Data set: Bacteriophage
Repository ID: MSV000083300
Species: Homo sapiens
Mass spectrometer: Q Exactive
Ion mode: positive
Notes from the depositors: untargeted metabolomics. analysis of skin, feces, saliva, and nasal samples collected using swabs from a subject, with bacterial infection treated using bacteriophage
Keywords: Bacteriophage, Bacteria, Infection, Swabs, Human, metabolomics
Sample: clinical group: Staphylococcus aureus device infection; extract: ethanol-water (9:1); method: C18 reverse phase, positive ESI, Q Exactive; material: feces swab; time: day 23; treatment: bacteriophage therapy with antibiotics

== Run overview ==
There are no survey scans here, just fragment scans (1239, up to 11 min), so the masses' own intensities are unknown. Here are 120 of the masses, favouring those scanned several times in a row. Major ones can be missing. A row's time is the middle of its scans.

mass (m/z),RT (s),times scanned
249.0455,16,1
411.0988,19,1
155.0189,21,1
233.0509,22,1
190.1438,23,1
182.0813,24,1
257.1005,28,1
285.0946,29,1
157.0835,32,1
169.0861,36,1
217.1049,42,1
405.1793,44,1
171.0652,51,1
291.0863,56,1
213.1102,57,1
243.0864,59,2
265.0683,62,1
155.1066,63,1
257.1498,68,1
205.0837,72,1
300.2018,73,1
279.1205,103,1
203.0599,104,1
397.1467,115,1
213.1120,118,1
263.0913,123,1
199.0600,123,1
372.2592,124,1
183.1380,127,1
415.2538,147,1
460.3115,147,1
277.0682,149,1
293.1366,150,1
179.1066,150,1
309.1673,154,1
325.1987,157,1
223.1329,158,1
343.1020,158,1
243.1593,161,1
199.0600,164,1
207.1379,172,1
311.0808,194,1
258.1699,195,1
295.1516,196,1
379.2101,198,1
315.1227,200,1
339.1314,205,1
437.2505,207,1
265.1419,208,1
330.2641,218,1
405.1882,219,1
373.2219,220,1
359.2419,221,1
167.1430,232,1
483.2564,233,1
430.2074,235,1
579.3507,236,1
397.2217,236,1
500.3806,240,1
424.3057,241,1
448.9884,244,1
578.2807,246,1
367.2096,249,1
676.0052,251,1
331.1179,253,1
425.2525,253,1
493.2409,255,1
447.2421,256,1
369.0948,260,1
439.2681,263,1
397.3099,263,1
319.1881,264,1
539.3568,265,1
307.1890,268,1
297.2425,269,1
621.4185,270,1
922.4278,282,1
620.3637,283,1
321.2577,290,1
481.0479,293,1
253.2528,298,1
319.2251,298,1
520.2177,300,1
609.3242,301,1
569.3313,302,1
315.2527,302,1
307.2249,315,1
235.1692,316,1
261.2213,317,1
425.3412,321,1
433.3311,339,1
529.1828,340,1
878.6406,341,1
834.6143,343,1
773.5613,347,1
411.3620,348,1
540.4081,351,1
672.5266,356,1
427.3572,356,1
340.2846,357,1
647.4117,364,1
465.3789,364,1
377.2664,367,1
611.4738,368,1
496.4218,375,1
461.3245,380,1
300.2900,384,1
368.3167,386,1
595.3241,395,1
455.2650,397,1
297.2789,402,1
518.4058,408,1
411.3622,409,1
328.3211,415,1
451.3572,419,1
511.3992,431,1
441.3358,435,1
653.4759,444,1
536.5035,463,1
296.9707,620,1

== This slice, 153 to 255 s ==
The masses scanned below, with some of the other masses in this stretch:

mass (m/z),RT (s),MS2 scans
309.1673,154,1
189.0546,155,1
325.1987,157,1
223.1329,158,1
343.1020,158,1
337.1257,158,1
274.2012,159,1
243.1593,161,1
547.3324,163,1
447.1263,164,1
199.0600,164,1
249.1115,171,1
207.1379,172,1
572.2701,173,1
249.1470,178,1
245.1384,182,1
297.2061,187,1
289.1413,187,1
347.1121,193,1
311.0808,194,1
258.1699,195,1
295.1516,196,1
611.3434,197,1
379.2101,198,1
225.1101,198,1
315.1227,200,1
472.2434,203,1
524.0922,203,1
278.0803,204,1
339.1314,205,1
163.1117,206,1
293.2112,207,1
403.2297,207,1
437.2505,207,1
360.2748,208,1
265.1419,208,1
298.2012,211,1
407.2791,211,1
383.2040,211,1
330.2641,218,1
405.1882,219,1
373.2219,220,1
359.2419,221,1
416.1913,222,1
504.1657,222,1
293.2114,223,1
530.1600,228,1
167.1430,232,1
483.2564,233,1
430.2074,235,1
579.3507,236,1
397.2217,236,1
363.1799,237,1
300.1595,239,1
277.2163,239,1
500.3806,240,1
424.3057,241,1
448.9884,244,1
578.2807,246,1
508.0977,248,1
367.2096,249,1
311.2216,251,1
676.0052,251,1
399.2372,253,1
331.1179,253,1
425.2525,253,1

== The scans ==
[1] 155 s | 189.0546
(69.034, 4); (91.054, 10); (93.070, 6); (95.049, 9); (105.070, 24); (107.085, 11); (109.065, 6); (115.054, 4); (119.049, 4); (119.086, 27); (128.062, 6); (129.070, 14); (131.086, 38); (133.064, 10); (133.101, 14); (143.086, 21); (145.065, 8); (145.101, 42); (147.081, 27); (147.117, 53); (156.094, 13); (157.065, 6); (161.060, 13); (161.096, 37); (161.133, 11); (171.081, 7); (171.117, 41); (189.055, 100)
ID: Best ion formula, uncertain: C11H9O3+. Possibly formed in the source.

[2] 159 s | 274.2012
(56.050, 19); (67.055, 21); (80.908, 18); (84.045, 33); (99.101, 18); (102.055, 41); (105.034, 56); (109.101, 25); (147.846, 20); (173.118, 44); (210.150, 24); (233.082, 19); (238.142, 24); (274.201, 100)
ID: Best ion formula, uncertain: C14H28NO4+.
Assigned peaks:
- m/z 56.050 C3H6N+
- m/z 67.055 C5H7+
- m/z 84.045 C4H6NO+ (loss of C10H22O3)
- m/z 102.055 C4H8NO2+ (loss of C10H20O2)
- m/z 105.034 C7H5O+
- m/z 109.101 C8H13+ (loss of C6H15NO4)
- m/z 173.118 C9H17O3+ (loss of C5H11NO)
- m/z 210.150 C12H20NO2+
- m/z 274.201 C14H28NO4+ precursor

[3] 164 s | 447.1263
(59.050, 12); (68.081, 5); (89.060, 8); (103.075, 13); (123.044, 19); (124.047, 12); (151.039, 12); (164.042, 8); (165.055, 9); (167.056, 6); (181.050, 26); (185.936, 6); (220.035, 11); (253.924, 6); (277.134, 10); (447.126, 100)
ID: Best ion formula, uncertain: C20H24NaO10+.
Assigned peaks:
- m/z 59.050 C3H7O+
- m/z 89.060 C4H9O2+
- m/z 103.075 C5H11O2+
- m/z 123.044 C7H7O2+
- m/z 151.039 C8H7O3+
- m/z 165.055 C9H9O3+
- m/z 181.050 C9H9O4+
- m/z 220.035 C9H9NaO5+•
- m/z 447.126 C20H24NaO10+ precursor

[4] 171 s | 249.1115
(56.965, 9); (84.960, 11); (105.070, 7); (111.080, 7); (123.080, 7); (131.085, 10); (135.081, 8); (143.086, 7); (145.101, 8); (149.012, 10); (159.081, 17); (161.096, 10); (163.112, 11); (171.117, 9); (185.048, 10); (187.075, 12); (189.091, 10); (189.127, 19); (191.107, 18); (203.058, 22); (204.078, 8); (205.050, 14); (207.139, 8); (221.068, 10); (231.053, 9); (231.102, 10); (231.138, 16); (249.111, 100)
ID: The ion is C14H17O4+.
Assigned peaks:
- m/z 105.070 C8H9+ (loss of C6H8O4)
- m/z 111.080 C7H11O+ (loss of C7H6O3)
- m/z 123.080 C8H11O+ (loss of C6H6O3)
- m/z 131.085 C10H11+ (loss of C4H6O4)
- m/z 135.081 C9H11O+ (loss of C5H6O3)
- m/z 143.086 C11H11+ (loss of C3H6O4)
- m/z 145.101 C11H13+ (loss of C3H4O4)
- m/z 159.081 C11H11O+ (loss of C3H6O3)
- m/z 161.096 C11H13O+ (loss of C3H4O3)
- m/z 163.112 C11H15O+ (loss of C3H2O3)
- m/z 171.117 C13H15+ (loss of CH2O4)
- m/z 187.075 C12H11O2+ (loss of C2H6O2)
- m/z 189.091 C12H13O2+ (loss of C2H4O2)
- m/z 191.107 C12H15O2+ (loss of C2H2O2)
- m/z 204.078 C12H12O3+•
- m/z 205.050 C11H9O4+ (loss of C3H8)
- m/z 231.102 C14H15O3+ (loss of H2O)
- m/z 249.111 C14H17O4+ precursor

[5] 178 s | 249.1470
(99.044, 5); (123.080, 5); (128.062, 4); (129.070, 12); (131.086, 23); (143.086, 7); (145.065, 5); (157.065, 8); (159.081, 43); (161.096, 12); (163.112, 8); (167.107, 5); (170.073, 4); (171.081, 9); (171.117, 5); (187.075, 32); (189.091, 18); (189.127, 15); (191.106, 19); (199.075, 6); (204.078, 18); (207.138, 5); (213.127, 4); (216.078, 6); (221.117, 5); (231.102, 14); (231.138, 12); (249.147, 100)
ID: Mass differences fit H2O to 231.138. Small ions: 171.117 C13H15+, 163.112 C11H15O+, 143.086 C11H11+, 131.086 C10H11+, 129.070 C10H9+, 123.080 C8H11O+, 99.044 C5H7O2+. Formula: undetermined. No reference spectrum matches.

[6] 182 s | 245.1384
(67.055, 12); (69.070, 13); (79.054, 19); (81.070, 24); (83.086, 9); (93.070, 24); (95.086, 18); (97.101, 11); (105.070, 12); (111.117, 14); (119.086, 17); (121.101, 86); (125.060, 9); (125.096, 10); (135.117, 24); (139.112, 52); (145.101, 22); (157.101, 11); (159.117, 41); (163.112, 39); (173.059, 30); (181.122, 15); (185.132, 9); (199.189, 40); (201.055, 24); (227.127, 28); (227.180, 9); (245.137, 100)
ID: Mass differences fit CH2O2 + H2O to 181.122, C6H10O5 to 83.086. Tentative formulas, best first: C12H21O5+, score 0.90. The first would be C12H20O5 as [M+H]+. If C12H21O5+: fragments: 181.122 C11H17O2+, 163.112 C11H15O+, 145.101 C11H13+, 139.112 C9H15O+, 135.117 C10H15+, 125.096 C8H13O+, 125.060 C7H9O2+, 121.101 C9H13+, 119.086 C9H11+, 111.117 C8H15+, 105.070 C8H9+, 97.101 C7H13+, 95.086 C7H11+, 93.070 C7H9+, 83.086 C6H11+, 81.070 C6H9+, 79.054 C6H7+, 69.070 C5H9+, 67.055 C5H7+. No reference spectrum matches. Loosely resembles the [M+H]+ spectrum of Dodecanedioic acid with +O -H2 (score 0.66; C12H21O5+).

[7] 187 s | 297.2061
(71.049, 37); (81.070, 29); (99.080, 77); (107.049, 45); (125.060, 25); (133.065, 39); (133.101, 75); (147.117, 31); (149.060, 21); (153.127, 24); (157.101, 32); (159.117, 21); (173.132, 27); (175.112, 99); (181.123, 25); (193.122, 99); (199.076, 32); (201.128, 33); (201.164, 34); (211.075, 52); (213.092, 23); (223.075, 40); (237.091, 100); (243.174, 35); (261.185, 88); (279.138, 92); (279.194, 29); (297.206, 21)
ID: Likely formula C17H28O4 ([M+H]+, ion C17H29O4+). This scan alone may not settle the call.
Assigned peaks:
- m/z 71.049 C4H7O+
- m/z 81.070 C6H9+
- m/z 99.080 C6H11O+ (loss of C11H18O3)
- m/z 107.049 C7H7O+ (loss of C10H22O3)
- m/z 125.060 C7H9O2+ (loss of C10H20O2)
- m/z 133.065 C9H9O+
- m/z 133.101 C10H13+ (loss of C7H16O4)
- m/z 147.117 C11H15+ (loss of C6H14O4)
- m/z 149.060 C9H9O2+
- m/z 153.127 C10H17O+ (loss of C7H12O3)
- m/z 157.101 C12H13+
- m/z 159.117 C12H15+
- m/z 181.123 C11H17O2+ (loss of C6H12O2)
- m/z 193.122 C12H17O2+ (loss of C5H12O2)
- m/z 201.128 C14H17O+
- m/z 201.164 C15H21+
- m/z 243.174 C17H23O+ (loss of 3 H2O)
- m/z 261.185 C17H25O2+ (loss of 2 H2O)
- m/z 297.206 C17H29O4+ precursor
Chance of each structure for C17H28O4 [M+H]+:
- 0.09 Albocycline K3, CC1=CC=CC(C)(O)CCC(=O)OC(C)C(C)CCC1O
- 0.06 2,3-dihydrocineromycin B, CC1=CCCC(C)C(C)OC(=O)CCC(C)(O)C=CC1O
- 0.85 not listed

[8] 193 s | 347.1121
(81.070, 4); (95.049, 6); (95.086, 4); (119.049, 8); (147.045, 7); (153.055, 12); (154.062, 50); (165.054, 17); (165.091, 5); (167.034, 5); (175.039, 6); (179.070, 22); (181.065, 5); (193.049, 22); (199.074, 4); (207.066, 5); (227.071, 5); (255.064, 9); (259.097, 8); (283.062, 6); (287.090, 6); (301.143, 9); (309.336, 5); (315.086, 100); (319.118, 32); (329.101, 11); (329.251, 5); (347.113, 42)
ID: Likely formula C18H18O7 ([M+H]+, ion C18H19O7+).
Assigned peaks:
- m/z 81.070 C6H9+
- m/z 95.049 C6H7O+
- m/z 95.086 C7H11+
- m/z 119.049 C8H7O+
- m/z 147.045 C9H7O2+
- m/z 153.055 C8H9O3+ (loss of C10H10O4)
- m/z 154.062 C8H10O3+•
- m/z 165.054 C9H9O3+ (loss of C9H10O4)
- m/z 165.091 C10H13O2+ (loss of C8H6O5)
- m/z 167.034 C8H7O4+ (loss of C10H12O3)
- m/z 175.039 C10H7O3+ (loss of C8H12O4)
- m/z 179.070 C10H11O3+ (loss of C8H8O4)
- m/z 181.065 C13H9O+ (loss of C5H10O6)
- m/z 193.049 C10H9O4+ (loss of C8H10O3)
- m/z 199.074 C13H11O2+ (loss of C5H8O5)
- m/z 207.066 C11H11O4+ (loss of C7H8O3)
- m/z 227.071 C14H11O3+ (loss of C4H8O4)
- m/z 255.064 C15H11O4+ (loss of C3H8O3)
- m/z 259.097 C15H15O4+ (loss of C3H4O3)
- m/z 315.086 C17H15O6+ (loss of CH4O)
- m/z 319.118 C17H19O6+ (loss of CO)
- m/z 347.113 C18H19O7+ precursor

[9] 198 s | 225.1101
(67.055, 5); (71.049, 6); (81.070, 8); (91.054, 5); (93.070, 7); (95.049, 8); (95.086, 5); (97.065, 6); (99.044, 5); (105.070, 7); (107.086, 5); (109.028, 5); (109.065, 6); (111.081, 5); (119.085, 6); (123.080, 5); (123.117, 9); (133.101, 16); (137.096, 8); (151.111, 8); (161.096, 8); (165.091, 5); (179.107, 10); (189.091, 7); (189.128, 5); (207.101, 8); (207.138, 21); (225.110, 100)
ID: Likely formula C10H18O4 ([M+Na]+, ion C10H18NaO4+).
Assigned peaks:
- m/z 67.055 C5H7+ (loss of C5H11NaO4)
- m/z 71.049 C4H7O+ (loss of C6H11NaO3)
- m/z 81.070 C6H9+ (loss of C4H9NaO4)
- m/z 91.054 C7H7+
- m/z 93.070 C7H9+
- m/z 95.049 C6H7O+
- m/z 95.086 C7H11+ (loss of C3H7NaO4)
- m/z 97.065 C6H9O+ (loss of C4H9NaO3)
- m/z 99.044 C5H7O2+ (loss of C5H11NaO2)
- m/z 105.070 C8H9+
- m/z 107.086 C8H11+
- m/z 109.028 C6H5O2+
- m/z 109.065 C7H9O+
- m/z 111.081 C7H11O+ (loss of C3H7NaO3)
- m/z 119.085 C9H11+
- m/z 123.080 C8H11O+
- m/z 123.117 C9H15+ (loss of CH3NaO4)
- m/z 133.101 C10H13+
- m/z 137.096 C9H13O+
- m/z 151.111 C10H15O+
- m/z 165.091 C10H13O2+
- m/z 225.110 C10H18NaO4+ precursor
Chance of each structure for C10H18O4 [M+Na]+:
- 0.11 Sebacic acid, O=C(O)CCCCCCCCC(=O)O
- 0.89 not listed

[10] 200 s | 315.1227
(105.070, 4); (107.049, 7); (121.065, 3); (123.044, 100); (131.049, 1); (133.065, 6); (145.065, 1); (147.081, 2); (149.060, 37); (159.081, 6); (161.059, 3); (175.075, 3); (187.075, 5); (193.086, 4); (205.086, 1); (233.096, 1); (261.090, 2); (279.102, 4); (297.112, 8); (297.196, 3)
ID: Likely formula C18H18O5 ([M+H]+, ion C18H19O5+). Class: Furanoid lignans.
Assigned peaks:
- m/z 105.070 C8H9+
- m/z 107.049 C7H7O+
- m/z 123.044 C7H7O2+ (loss of C11H12O3)
- m/z 133.065 C9H9O+ (loss of C9H10O4)
- m/z 149.060 C9H9O2+ (loss of C9H10O3)
- m/z 159.081 C11H11O+ (loss of C7H8O4)
- m/z 187.075 C12H11O2+ (loss of C6H8O3)
- m/z 279.102 C18H15O3+ (loss of 2 H2O)
- m/z 297.112 C18H17O4+ (loss of H2O)
Chance of each structure for C18H18O5 [M+H]+:
- 0.06 6'-Hydroxyenterolactone, O=C1OCC(Cc2cc(O)ccc2O)C1Cc1cccc(O)c1
- 0.05 4-Hydroxyenterolactone, O=C1OCC(Cc2cccc(O)c2)C1Cc1ccc(O)c(O)c1
- 0.05 2'-Hydroxyenterolactone, O=C1OCC(Cc2cccc(O)c2O)C1Cc1cccc(O)c1
- 0.04 4'-Hydroxyenterolactone, O=C1OCC(Cc2ccc(O)c(O)c2)C1Cc1cccc(O)c1
- 0.80 not listed

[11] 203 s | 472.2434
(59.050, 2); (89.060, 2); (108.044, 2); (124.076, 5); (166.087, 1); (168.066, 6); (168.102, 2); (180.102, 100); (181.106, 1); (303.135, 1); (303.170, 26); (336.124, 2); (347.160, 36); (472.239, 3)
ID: Small ions: 168.066 C8H10NO3+, 124.076 C7H10NO+. Formula: undetermined. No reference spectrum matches.

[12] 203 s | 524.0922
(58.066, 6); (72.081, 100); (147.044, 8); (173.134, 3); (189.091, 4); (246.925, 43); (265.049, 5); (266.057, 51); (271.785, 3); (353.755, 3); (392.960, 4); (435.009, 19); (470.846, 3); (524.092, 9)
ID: Small ions: 72.081 C4H10N+, 58.066 C3H8N+. Formula: undetermined. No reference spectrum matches.

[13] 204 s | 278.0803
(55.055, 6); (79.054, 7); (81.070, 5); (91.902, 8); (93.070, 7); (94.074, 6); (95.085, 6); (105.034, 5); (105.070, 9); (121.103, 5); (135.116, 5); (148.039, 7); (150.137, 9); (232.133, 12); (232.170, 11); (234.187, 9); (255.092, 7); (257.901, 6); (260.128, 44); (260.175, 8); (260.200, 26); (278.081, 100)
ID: Small ions: 105.070 C8H9+, 95.085 C7H11+, 93.070 C7H9+, 81.070 C6H9+, 79.054 C6H7+, 55.055 C4H7+. Formula: undetermined. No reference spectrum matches.

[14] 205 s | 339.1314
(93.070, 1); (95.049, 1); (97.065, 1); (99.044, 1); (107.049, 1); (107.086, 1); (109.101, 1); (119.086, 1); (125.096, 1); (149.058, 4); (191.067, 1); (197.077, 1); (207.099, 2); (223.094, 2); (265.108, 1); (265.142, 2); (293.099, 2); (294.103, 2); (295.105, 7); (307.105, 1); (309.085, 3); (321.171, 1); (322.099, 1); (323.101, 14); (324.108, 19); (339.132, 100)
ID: Likely formula C17H20N2O4 ([M+Na]+, ion C17H20N2NaO4+). This ion alone may not settle the call.
Assigned peaks:
- m/z 149.058 C7H10NaO2+ (loss of C10H10N2O2)
- m/z 207.099 C10H16NaO3+ (loss of C7H4N2O)
- m/z 223.094 C10H16NaO4+ (loss of C7H4N2)
- m/z 295.105 C15H16N2NaO3+ (loss of C2H4O)
- m/z 307.105 C16H16N2NaO3+ (loss of CH4O)
- m/z 309.085 C15H14N2NaO4+ (loss of C2H6)
- m/z 323.101 C16H16N2NaO4+ (loss of CH4)
- m/z 324.108 C16H17N2NaO4+•
- m/z 339.132 C17H20N2NaO4+ precursor

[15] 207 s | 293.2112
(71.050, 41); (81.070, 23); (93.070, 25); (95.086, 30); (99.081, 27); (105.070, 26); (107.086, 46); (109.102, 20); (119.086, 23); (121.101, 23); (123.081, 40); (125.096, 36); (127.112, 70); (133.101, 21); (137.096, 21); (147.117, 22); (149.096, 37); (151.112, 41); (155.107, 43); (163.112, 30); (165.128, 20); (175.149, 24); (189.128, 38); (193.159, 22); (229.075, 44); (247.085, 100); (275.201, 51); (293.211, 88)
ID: The ion is C18H29O3+.
Assigned peaks:
- m/z 71.050 C4H7O+
- m/z 81.070 C6H9+
- m/z 93.070 C7H9+
- m/z 95.086 C7H11+ (loss of C11H18O3)
- m/z 99.081 C6H11O+ (loss of C12H18O2)
- m/z 105.070 C8H9+ (loss of C10H20O3)
- m/z 107.086 C8H11+ (loss of C10H18O3)
- m/z 109.102 C8H13+ (loss of C10H16O3)
- m/z 119.086 C9H11+ (loss of C9H18O3)
- m/z 121.101 C9H13+ (loss of C9H16O3)
- m/z 123.081 C8H11O+ (loss of C10H18O2)
- m/z 125.096 C8H13O+ (loss of C10H16O2)
- m/z 127.112 C8H15O+ (loss of C10H14O2)
- m/z 133.101 C10H13+ (loss of C8H16O3)
- m/z 137.096 C9H13O+ (loss of C9H16O2)
- m/z 147.117 C11H15+ (loss of C7H14O3)
- m/z 149.096 C10H13O+ (loss of C8H16O2)
- m/z 151.112 C10H15O+ (loss of C8H14O2)
- m/z 155.107 C9H15O2+ (loss of C9H14O)
- m/z 163.112 C11H15O+ (loss of C7H14O2)
- m/z 165.128 C11H17O+ (loss of C7H12O2)
- m/z 175.149 C13H19+ (loss of C5H10O3)
- m/z 189.128 C13H17O+ (loss of C5H12O2)
- m/z 193.159 C13H21O+ (loss of C5H8O2)
- m/z 275.201 C18H27O2+ (loss of H2O)
- m/z 293.211 C18H29O3+ precursor

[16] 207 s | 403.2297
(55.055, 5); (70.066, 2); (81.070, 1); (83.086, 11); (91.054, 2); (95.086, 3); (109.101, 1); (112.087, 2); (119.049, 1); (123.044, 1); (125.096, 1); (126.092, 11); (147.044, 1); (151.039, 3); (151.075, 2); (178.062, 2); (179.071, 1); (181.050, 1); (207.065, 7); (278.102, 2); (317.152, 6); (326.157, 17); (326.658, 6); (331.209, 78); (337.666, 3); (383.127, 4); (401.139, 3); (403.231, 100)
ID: Likely formula C18H36O8 ([M+Na]+, ion C18H36NaO8+). This ion alone may not settle the call.
Assigned peaks:
- m/z 55.055 C4H7+
- m/z 83.086 C6H11+
- m/z 95.086 C7H11+
- m/z 151.039 C8H7O3+
- m/z 331.209 C15H32NaO6+ (loss of C3H4O2)
- m/z 403.231 C18H36NaO8+ precursor

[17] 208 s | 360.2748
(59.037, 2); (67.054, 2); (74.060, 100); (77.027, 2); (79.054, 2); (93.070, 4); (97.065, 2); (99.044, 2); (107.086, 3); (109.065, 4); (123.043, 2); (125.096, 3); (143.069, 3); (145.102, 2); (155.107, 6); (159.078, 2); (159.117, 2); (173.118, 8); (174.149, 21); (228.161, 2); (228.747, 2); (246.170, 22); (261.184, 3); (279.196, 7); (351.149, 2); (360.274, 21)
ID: Tentative formulas, best first: C19H38NO5+, score 0.83. If C19H38NO5+: assigned ions: 279.196 C17H27O3+, 246.170 C12H24NO4+, 174.149 C9H20NO2+, 173.118 C9H17O3+, 155.107 C9H15O2+, 74.060 C3H8NO+. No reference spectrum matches.

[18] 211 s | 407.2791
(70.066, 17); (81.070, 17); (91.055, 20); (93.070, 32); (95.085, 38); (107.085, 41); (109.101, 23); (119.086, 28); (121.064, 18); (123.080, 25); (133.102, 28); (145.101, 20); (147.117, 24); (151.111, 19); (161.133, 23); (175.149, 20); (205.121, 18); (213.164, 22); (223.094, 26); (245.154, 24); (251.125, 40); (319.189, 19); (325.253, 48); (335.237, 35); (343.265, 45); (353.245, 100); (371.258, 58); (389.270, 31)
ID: Mass differences fit H2O to 389.270, 2 H2O to 371.258. Small ions: 147.117 C11H15+, 145.101 C11H13+, 133.102 C10H13+, 123.080 C8H11O+, 109.101 C8H13+, 107.085 C8H11+, 95.085 C7H11+, 93.070 C7H9+, 91.055 C7H7+, 81.070 C6H9+, 70.066 C4H8N+. Often a marker: 91.055 (benzyl or tropylium), 70.066 (proline immonium); isomers are possible. Formula: undetermined. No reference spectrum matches.

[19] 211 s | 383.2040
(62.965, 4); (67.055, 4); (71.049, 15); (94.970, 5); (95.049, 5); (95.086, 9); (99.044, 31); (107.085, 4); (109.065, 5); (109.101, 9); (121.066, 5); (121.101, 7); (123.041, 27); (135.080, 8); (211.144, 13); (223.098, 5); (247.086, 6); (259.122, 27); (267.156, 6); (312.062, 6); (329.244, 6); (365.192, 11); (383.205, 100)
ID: Best ion formula, uncertain: C18H32NaO7+. This ion alone may not settle the call.
Assigned peaks:
- m/z 67.055 C5H7+
- m/z 71.049 C4H7O+
- m/z 95.049 C6H7O+
- m/z 95.086 C7H11+
- m/z 99.044 C5H7O2+
- m/z 107.085 C8H11+
- m/z 109.065 C7H9O+
- m/z 109.101 C8H13+
- m/z 121.066 C8H9O+
- m/z 121.101 C9H13+
- m/z 123.041 C5H8NaO2+
- m/z 135.080 C9H11O+
- m/z 383.205 C18H32NaO7+ precursor

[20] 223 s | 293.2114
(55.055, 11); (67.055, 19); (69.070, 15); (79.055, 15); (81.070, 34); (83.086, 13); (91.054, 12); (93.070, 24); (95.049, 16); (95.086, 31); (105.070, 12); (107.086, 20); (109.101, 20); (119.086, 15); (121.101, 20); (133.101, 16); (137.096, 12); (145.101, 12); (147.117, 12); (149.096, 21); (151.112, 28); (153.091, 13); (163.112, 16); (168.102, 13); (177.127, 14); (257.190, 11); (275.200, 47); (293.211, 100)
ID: The ion is C18H29O3+. Class: Fatty Acyls.
Assigned peaks:
- m/z 55.055 C4H7+
- m/z 67.055 C5H7+
- m/z 69.070 C5H9+
- m/z 79.055 C6H7+
- m/z 81.070 C6H9+
- m/z 83.086 C6H11+
- m/z 91.054 C7H7+
- m/z 93.070 C7H9+
- m/z 95.049 C6H7O+ (loss of C12H22O2)
- m/z 95.086 C7H11+ (loss of C11H18O3)
- m/z 105.070 C8H9+ (loss of C10H20O3)
- m/z 107.086 C8H11+ (loss of C10H18O3)
- m/z 109.101 C8H13+ (loss of C10H16O3)
- m/z 119.086 C9H11+ (loss of C9H18O3)
- m/z 121.101 C9H13+ (loss of C9H16O3)
- m/z 133.101 C10H13+ (loss of C8H16O3)
- m/z 137.096 C9H13O+ (loss of C9H16O2)
- m/z 145.101 C11H13+ (loss of C7H16O3)
- m/z 147.117 C11H15+ (loss of C7H14O3)
- m/z 149.096 C10H13O+ (loss of C8H16O2)
- m/z 151.112 C10H15O+ (loss of C8H14O2)
- m/z 153.091 C9H13O2+ (loss of C9H16O)
- m/z 163.112 C11H15O+ (loss of C7H14O2)
- m/z 177.127 C12H17O+ (loss of C6H12O2)
- m/z 257.190 C18H25O+ (loss of 2 H2O)
- m/z 293.211 C18H29O3+ precursor

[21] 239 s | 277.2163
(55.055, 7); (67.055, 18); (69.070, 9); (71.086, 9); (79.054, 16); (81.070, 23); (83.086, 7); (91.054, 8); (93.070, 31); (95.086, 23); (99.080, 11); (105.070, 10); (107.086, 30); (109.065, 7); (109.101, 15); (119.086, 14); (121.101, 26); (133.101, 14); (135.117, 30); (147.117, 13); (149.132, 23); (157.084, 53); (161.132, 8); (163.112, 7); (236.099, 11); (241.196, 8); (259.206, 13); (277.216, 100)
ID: The ion is C18H29O2+. Class: Fatty Acyls.
Assigned peaks:
- m/z 55.055 C4H7+
- m/z 67.055 C5H7+
- m/z 69.070 C5H9+
- m/z 71.086 C5H11+
- m/z 79.054 C6H7+ (loss of C12H22O2)
- m/z 81.070 C6H9+ (loss of C12H20O2)
- m/z 83.086 C6H11+ (loss of C12H18O2)
- m/z 91.054 C7H7+ (loss of C11H22O2)
- m/z 93.070 C7H9+ (loss of C11H20O2)
- m/z 95.086 C7H11+ (loss of C11H18O2)
- m/z 99.080 C6H11O+ (loss of C12H18O)
- m/z 105.070 C8H9+ (loss of C10H20O2)
- m/z 107.086 C8H11+ (loss of C10H18O2)
- m/z 109.065 C7H9O+ (loss of C11H20O)
- m/z 109.101 C8H13+ (loss of C10H16O2)
- m/z 119.086 C9H11+ (loss of C9H18O2)
- m/z 121.101 C9H13+ (loss of C9H16O2)
- m/z 133.101 C10H13+ (loss of C8H16O2)
- m/z 135.117 C10H15+ (loss of C8H14O2)
- m/z 147.117 C11H15+ (loss of C7H14O2)
- m/z 149.132 C11H17+ (loss of C7H12O2)
- m/z 161.132 C12H17+ (loss of C6H12O2)
- m/z 163.112 C11H15O+ (loss of C7H14O)
- m/z 241.196 C18H25+ (loss of 2 H2O)
- m/z 259.206 C18H27O+ (loss of H2O)
- m/z 277.216 C18H29O2+ precursor

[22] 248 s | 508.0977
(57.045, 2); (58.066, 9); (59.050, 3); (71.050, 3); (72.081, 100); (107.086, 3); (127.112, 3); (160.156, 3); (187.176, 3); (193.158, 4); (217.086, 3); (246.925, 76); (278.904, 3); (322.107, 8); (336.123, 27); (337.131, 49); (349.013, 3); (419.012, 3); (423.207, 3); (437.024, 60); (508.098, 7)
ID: Small ions: 72.081 C4H10N+, 58.066 C3H8N+. Formula: undetermined. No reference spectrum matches.

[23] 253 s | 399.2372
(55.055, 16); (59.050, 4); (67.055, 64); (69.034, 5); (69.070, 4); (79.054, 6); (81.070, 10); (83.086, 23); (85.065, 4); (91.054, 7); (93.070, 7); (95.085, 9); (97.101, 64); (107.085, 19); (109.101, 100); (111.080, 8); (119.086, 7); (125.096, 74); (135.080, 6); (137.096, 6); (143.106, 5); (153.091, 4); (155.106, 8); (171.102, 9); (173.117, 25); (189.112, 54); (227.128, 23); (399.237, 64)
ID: Likely formula C21H34O7 ([M+H]+, ion C21H35O7+).
Assigned peaks:
- m/z 55.055 C4H7+
- m/z 59.050 C3H7O+
- m/z 67.055 C5H7+
- m/z 69.034 C4H5O+
- m/z 69.070 C5H9+
- m/z 79.054 C6H7+
- m/z 81.070 C6H9+
- m/z 83.086 C6H11+
- m/z 85.065 C5H9O+
- m/z 91.054 C7H7+
- m/z 93.070 C7H9+
- m/z 95.085 C7H11+
- m/z 97.101 C7H13+
- m/z 107.085 C8H11+
- m/z 109.101 C8H13+
- m/z 111.080 C7H11O+
- m/z 119.086 C9H11+
- m/z 125.096 C8H13O+
- m/z 135.080 C9H11O+
- m/z 137.096 C9H13O+
- m/z 143.106 C8H15O2+
- m/z 153.091 C9H13O2+
- m/z 155.106 C9H15O2+
- m/z 171.102 C9H15O3+
- m/z 173.117 C9H17O3+
- m/z 189.112 C9H17O4+
- m/z 227.128 C12H19O4+ (loss of C9H16O3)
- m/z 399.237 C21H35O7+ precursor

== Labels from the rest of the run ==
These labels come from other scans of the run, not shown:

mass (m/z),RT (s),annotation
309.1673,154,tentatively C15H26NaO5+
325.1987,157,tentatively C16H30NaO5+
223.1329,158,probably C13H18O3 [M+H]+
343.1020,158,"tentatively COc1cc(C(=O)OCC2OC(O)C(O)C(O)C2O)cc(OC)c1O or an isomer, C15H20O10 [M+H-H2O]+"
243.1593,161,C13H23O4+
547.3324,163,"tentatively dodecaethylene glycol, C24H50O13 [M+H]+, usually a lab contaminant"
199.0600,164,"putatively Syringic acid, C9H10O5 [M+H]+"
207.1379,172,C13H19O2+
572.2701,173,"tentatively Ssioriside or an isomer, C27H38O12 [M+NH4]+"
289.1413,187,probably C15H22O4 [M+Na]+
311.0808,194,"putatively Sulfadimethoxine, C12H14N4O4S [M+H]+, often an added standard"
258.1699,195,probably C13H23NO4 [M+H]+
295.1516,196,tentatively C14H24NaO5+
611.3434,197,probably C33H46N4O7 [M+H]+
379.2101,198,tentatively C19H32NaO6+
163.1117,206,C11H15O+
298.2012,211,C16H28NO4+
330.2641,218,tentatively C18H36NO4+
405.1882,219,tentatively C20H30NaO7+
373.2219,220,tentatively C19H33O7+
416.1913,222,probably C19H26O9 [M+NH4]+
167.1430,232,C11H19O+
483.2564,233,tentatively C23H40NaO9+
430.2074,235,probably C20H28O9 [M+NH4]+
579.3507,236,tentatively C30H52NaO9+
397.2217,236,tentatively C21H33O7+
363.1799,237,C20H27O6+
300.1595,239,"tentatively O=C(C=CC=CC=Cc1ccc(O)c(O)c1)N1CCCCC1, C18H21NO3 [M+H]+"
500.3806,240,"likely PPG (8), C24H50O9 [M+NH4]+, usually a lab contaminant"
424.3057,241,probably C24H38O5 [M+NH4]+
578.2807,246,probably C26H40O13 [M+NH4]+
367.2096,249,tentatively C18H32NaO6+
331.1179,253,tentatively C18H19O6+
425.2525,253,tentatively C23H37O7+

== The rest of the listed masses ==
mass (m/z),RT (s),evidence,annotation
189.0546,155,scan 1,tentatively C11H9O3+
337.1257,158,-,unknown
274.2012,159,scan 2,tentatively C14H28NO4+
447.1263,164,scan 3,tentatively C20H24NaO10+
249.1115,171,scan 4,C14H17O4+
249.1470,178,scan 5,unknown
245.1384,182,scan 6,unknown
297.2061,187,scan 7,probably C17H28O4 [M+H]+
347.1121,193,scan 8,probably C18H18O7 [M+H]+
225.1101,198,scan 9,probably C10H18O4 [M+Na]+
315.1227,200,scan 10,probably C18H18O5 [M+H]+
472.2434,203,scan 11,unknown
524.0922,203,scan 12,unknown
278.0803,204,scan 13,unknown
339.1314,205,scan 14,probably C17H20N2O4 [M+Na]+
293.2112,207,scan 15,C18H29O3+
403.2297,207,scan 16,probably C18H36O8 [M+Na]+
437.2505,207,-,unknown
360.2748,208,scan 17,unknown
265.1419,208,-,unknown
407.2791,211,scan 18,unknown
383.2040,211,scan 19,tentatively C18H32NaO7+
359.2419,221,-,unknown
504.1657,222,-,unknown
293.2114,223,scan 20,C18H29O3+
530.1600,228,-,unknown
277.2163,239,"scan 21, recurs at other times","C18H29O2+ (perhaps background, or a peak's tail)"
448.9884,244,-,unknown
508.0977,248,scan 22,unknown
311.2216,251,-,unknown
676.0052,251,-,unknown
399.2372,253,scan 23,probably C21H34O7 [M+H]+